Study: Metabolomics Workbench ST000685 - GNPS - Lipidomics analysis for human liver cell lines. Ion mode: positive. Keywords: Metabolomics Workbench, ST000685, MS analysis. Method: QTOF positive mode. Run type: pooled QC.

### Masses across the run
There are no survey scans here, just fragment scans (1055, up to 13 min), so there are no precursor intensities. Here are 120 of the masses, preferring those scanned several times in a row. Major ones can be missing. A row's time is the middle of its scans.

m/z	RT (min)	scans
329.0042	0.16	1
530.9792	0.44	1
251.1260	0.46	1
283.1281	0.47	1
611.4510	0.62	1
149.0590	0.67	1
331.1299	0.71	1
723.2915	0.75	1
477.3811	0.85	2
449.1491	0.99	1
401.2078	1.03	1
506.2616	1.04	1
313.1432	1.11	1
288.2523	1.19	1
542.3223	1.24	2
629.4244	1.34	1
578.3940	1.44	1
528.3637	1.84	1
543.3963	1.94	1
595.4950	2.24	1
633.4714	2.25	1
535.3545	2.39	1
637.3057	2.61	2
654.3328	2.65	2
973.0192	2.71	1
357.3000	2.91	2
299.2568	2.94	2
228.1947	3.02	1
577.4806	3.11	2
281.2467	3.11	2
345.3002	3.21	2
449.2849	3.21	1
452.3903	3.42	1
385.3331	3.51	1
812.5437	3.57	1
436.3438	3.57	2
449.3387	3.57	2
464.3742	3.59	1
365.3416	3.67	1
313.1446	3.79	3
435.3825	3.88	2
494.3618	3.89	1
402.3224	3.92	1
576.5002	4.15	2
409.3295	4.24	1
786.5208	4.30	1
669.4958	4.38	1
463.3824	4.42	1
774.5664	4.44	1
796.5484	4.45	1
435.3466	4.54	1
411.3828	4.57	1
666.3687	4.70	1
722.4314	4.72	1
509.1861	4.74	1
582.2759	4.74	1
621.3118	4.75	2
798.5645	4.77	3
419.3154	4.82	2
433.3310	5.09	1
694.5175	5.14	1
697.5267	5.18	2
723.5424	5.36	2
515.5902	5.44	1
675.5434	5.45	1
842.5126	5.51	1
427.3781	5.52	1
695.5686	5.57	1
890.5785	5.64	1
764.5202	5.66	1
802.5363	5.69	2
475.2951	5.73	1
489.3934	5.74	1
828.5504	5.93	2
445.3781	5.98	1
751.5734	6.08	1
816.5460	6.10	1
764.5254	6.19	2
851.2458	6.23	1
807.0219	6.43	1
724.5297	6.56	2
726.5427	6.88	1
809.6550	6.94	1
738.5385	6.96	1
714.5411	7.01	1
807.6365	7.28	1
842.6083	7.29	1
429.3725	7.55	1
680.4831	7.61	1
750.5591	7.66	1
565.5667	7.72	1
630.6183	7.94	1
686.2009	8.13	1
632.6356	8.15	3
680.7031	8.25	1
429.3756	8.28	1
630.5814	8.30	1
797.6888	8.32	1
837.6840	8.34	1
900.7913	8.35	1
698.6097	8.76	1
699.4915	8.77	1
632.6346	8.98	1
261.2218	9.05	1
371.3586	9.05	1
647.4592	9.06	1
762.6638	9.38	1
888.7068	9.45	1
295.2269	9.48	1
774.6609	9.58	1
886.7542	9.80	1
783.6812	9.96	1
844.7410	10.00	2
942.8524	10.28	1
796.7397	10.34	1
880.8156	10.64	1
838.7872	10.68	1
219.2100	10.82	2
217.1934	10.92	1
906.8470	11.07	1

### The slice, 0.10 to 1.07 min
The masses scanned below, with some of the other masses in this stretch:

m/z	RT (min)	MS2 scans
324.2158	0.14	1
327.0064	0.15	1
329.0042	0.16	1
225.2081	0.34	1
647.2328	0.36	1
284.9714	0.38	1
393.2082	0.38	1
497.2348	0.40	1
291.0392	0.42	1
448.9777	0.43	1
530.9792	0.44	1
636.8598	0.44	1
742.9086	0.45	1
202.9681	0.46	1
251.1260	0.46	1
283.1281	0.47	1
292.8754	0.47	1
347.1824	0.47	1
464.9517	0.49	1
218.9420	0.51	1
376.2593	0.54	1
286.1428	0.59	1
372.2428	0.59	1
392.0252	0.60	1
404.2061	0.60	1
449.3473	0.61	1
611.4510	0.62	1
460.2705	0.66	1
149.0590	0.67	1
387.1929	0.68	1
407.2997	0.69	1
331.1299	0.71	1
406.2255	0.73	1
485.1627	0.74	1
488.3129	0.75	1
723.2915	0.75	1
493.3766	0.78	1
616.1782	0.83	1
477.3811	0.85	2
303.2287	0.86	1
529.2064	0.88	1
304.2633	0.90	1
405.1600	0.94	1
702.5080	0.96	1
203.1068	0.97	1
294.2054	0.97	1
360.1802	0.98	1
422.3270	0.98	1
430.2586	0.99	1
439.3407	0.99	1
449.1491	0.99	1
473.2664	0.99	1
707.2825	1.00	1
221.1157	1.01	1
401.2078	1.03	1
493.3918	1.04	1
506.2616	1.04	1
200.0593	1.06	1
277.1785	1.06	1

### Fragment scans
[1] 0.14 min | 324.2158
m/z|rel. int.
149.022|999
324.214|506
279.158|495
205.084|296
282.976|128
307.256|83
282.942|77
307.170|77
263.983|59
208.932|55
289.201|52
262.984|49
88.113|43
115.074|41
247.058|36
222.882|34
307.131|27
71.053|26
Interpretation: Tentative composition C18H30NO4+. A better scan would help confirm this. (p = 0.86).
Peak formulas, by exact mass: 88.113 = C5H14N+; 115.074 = C6H11O2+; 149.022 = C8H5O3+; 279.158 = C16H23O4+ (C2H7N lost); 324.214 = C18H30NO4+ precursor

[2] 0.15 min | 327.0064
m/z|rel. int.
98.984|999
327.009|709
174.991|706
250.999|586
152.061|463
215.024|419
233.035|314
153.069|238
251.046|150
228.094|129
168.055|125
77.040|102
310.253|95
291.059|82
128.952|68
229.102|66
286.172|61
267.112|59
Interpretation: [M+H]+ of C9H18Cl3O4P; a weak lead is Tris(1-chloro-2-propyl)phosphate, CC(CCl)OP(=O)(OC(C)CCl)OC(C)CCl or something close to it. (p = 0.58).
Structure candidates for C9H18Cl3O4P [M+H]+, most likely first: Tris(1-chloro-2-propyl)phosphate, CC(CCl)OP(=O)(OC(C)CCl)OC(C)CCl (0.10); Tris(2-chloropropyl) phosphate, CC(Cl)COP(=O)(OCC(C)Cl)OCC(C)Cl (0.04); not listed (0.86)

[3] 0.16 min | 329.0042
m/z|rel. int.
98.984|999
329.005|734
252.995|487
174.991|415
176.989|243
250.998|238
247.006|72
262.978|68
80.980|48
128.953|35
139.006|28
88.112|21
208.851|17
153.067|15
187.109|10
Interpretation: Tentative composition C9H19Cl3O4P+. What was isolated is the M+2 isotope of that ion. (p = 0.58)

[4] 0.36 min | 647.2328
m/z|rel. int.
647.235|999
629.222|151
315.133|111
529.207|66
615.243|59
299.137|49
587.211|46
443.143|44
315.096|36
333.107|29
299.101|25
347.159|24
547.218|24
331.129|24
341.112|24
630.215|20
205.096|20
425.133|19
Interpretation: Mass differences fit H2O to 629.222, C2H4O2 to 587.211.

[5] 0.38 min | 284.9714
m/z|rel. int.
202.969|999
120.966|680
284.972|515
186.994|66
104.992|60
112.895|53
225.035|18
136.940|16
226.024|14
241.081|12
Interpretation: Reads as inorganic or metal-containing ion. (p = 0.80)

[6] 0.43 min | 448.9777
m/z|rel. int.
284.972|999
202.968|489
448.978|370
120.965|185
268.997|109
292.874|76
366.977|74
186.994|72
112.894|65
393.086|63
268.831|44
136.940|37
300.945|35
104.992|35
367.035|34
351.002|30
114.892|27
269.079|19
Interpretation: Reads as inorganic or metal-containing ion. (p = 0.80)

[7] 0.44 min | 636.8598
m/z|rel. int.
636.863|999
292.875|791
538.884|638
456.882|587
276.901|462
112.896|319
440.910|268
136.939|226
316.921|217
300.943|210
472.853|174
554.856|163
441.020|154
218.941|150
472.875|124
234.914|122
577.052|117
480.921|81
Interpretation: Reads as inorganic or metal-containing ion. (p = 0.80)

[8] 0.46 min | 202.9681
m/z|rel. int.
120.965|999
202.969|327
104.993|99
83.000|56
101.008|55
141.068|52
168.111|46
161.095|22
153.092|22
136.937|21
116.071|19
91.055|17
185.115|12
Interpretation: Probably not a sample metabolite as such: salt cluster ion, C4H6O4Na2K+. (p = 0.97)

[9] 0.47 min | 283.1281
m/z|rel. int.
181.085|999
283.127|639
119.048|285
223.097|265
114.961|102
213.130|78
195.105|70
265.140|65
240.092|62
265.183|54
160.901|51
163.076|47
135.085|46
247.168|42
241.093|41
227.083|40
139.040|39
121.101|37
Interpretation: Tentative composition C13H19N2O5+. The call may need more than this one scan. (p = 0.53).
Peak formulas, by exact mass: 119.048 = C8H7O+ (C5H12N2O4 lost); 163.076 = C10H11O2+ (C3H8N2O3 lost); 181.085 = C10H13O3+ (C3H6N2O2 lost); 223.097 = C12H15O4+ (CH4N2O lost); 283.127 = C13H19N2O5+ precursor

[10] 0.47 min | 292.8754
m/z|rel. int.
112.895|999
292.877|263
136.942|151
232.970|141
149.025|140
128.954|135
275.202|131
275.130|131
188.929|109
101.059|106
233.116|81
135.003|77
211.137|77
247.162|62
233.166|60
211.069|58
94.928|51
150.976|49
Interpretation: Probably not a sample metabolite as such: salt cluster ion, C2H6O6ClPNaK2+. A better scan would help confirm this. (p = 0.93)

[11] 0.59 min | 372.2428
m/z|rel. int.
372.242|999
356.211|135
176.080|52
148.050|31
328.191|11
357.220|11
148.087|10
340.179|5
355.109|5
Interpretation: [M]+ of C25H30N3, probably Gentian violet cation, CN(C)c1ccc(C(=C2C=CC(=[N+](C)C)C=C2)c2ccc(N(C)C)cc2)cc1. (p = 0.73).
Structure candidates, most likely first: Gentian violet cation, CN(C)c1ccc(C(=C2C=CC(=[N+](C)C)C=C2)c2ccc(N(C)C)cc2)cc1 as [M]+ (0.73); methylrosaniline, CN(C)c1ccc(C(O)(c2ccc(N(C)C)cc2)c2ccc(N(C)C)cc2)cc1 as [M+H-H2O]+ (0.06); not listed (0.21)
Peak formulas, by exact mass: 148.087 = C8H10N3+; 356.211 = C24H26N3+ (CH4 lost); 372.242 = C25H30N3+ precursor

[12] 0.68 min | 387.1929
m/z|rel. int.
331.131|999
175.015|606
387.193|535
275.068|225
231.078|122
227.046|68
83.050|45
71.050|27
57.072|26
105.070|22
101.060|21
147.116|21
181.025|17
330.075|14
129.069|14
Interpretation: Tentative composition C21H27N2O5+. A better scan would help confirm this.

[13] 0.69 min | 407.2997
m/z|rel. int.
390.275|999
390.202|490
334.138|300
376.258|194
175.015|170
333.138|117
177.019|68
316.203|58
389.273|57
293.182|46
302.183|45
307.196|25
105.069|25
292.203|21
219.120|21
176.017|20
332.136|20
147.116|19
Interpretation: Tentative composition C22H39N4O3+. A better scan would help confirm this. (p = 0.72).
Peak formulas, by exact mass: 376.258 = C21H34N3O3+ (CH5N lost); 390.275 = C22H36N3O3+ (NH3 lost)

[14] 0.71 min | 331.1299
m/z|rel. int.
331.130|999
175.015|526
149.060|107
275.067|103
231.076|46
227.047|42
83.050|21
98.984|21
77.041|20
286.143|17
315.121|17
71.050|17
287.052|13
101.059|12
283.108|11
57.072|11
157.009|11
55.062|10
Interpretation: Mass differences fit C4H8 to 275.067. Tentative formulas, best first: C15H24O6P+ 0.34.

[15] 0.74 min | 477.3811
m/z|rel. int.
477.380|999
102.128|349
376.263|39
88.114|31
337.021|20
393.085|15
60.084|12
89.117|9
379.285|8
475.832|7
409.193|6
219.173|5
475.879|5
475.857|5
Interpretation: Small ions: 102.128 C6H16N+. Tentative formulas, best first: C32H49N2O+ 0.13.

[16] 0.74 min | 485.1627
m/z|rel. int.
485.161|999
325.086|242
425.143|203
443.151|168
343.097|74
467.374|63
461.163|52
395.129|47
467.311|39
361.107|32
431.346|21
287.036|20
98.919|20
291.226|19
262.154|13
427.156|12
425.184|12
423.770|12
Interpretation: Mass differences fit C2H2O to 443.151, C2H4O2 to 425.143.

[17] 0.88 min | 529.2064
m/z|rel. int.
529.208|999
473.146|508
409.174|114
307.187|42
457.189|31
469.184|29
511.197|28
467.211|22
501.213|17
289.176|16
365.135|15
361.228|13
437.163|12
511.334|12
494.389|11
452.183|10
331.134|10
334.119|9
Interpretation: Tentative formulas, best first: C27H30N4NaO6+ 0.09.

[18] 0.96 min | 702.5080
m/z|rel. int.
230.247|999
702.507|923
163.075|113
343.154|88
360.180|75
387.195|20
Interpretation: Tentative formulas, best first: C38H73NO8P+ 0.65. Top candidate: [M+H]+ of C38H72NO8P. Assuming C38H73NO8P+: fragments: 230.247 C14H32NO+, 163.075 C10H11O2+.

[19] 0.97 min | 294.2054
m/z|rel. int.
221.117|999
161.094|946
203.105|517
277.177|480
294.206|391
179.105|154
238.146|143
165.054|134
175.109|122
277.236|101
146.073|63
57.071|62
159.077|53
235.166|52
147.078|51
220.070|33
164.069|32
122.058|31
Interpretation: Tentative composition C17H28NO3+. This ion alone may not settle the call.

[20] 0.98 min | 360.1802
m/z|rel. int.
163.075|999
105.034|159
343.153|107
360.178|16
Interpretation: [M+NH4]+ of C20H22O5; a weak lead is Di(propylene glycol) dibenzoate, CC(COCC(C)OC(=O)c1ccccc1)OC(=O)c1ccccc1 or something close to it. (p = 0.64).
Structure candidates for C20H22O5 [M+NH4]+, most likely first: Di(propylene glycol) dibenzoate, CC(COCC(C)OC(=O)c1ccccc1)OC(=O)c1ccccc1 (0.29); 2-(2-benzoyloxypropoxy)propyl benzoate, CC(COC(=O)c1ccccc1)OCC(C)OC(=O)c1ccccc1 (0.10); 2-(1-benzoyloxypropan-2-yloxy)propyl benzoate, CC(COC(=O)c1ccccc1)OC(C)COC(=O)c1ccccc1 (0.08); 3-(3-benzoyloxypropoxy)propyl benzoate, O=C(OCCCOCCCOC(=O)c1ccccc1)c1ccccc1 (0.07); not listed (0.46)
Peak formulas, by exact mass: 105.034 = C7H5O+; 163.075 = C10H11O2+ (C10H15NO3 lost); 343.153 = C20H23O5+ (NH3 lost); 360.178 = C20H26NO5+ precursor

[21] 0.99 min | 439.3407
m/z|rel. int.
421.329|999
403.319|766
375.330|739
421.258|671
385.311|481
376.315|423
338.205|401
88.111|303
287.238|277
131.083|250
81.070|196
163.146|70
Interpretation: Mass differences fit H2O to 421.329, 2 H2O to 403.319. Small ions: 88.111 C5H14N+, 81.070 C6H9+.

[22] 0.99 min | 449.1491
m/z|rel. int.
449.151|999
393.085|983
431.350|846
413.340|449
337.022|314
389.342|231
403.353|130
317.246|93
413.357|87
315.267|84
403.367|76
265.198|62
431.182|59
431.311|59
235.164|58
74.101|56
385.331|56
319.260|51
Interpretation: Mass differences fit C4H8 to 393.085.

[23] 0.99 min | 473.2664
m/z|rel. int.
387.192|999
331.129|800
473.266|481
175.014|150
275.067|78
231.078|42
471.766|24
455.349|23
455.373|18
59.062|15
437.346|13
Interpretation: Tentative formulas, best first: C24H42O7P+ 0.33; C26H37N2O6+ 0.13.

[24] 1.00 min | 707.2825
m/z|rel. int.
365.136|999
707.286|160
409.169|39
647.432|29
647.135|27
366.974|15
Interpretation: Comes out with scan 20, and the two masses fit one molecule, C20H22O5, as [M+NH4]+ there and [2M+Na]+ here. [2M+Na]+ of C20H22O5; a weak lead is Di(propylene glycol) dibenzoate, CC(COCC(C)OC(=O)c1ccccc1)OC(=O)c1ccccc1 or something close to it. This ion alone may not settle the call. (p = 0.59)

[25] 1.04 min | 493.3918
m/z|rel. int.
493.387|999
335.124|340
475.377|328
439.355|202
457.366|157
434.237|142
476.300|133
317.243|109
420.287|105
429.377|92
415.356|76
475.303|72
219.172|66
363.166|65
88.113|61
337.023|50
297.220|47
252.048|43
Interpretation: Mass differences fit CH2O2 + H2O to 429.377. Small ions: 88.113 C5H14N+.

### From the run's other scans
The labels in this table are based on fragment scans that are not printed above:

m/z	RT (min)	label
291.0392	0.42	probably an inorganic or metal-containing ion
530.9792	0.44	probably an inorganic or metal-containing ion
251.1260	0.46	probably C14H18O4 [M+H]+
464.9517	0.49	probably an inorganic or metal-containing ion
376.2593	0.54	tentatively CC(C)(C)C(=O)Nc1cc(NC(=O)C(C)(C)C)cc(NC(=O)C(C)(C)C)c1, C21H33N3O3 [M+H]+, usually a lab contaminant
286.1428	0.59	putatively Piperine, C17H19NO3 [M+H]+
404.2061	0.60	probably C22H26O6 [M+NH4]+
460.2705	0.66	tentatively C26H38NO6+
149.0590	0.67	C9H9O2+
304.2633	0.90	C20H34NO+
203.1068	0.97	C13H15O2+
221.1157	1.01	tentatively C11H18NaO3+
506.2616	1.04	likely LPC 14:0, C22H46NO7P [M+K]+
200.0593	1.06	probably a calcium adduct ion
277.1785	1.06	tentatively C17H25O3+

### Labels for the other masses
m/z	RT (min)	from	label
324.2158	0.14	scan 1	tentatively C18H30NO4+
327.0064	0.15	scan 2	tentatively Tris(1-chloro-2-propyl)phosphate or an isomer, C9H18Cl3O4P [M+H]+, usually a lab contaminant
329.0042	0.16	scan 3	perhaps an isotope peak of C9H19Cl3O4P+
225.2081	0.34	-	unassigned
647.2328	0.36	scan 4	unassigned
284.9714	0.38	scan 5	probably an inorganic or metal-containing ion
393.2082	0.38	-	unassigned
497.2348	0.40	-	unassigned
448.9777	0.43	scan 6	probably an inorganic or metal-containing ion
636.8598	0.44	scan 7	probably an inorganic or metal-containing ion
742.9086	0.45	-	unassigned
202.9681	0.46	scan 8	probably a salt cluster ion
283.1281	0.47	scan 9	tentatively C13H19N2O5+
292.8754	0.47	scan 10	probably a salt cluster ion
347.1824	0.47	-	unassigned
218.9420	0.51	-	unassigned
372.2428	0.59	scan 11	likely Gentian violet cation, C25H30N3 [M]+, usually a lab contaminant
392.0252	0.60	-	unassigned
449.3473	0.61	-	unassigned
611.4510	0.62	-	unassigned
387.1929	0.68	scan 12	tentatively C21H27N2O5+
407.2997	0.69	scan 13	tentatively C22H39N4O3+
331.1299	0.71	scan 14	unassigned
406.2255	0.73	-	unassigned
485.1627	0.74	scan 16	unassigned
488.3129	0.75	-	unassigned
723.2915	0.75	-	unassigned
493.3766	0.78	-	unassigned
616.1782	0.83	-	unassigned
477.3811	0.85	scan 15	unassigned
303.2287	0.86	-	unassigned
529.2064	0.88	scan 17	unassigned
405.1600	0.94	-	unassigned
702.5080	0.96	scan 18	unassigned
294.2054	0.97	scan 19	tentatively C17H28NO3+
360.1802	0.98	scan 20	tentatively Di(propylene glycol) dibenzoate or an isomer, C20H22O5 [M+NH4]+, usually a lab contaminant
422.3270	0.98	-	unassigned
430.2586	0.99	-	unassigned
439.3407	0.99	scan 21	unassigned
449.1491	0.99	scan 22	unassigned
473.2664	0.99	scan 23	unassigned
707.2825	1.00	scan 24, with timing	probably [2M+Na]+ of the molecule that gives 360.1802 (tentatively Di(propylene glycol) dibenzoate or an isomer), usually a lab contaminant
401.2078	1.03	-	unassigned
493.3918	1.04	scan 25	unassigned

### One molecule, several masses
- At 0.98 min, 2 masses probably come from one molecule, tentatively Di(propylene glycol) dibenzoate or an isomer (C20H22O5), usually a lab contaminant: 360.1802 [M+NH4]+ and 707.2825 [2M+Na]+.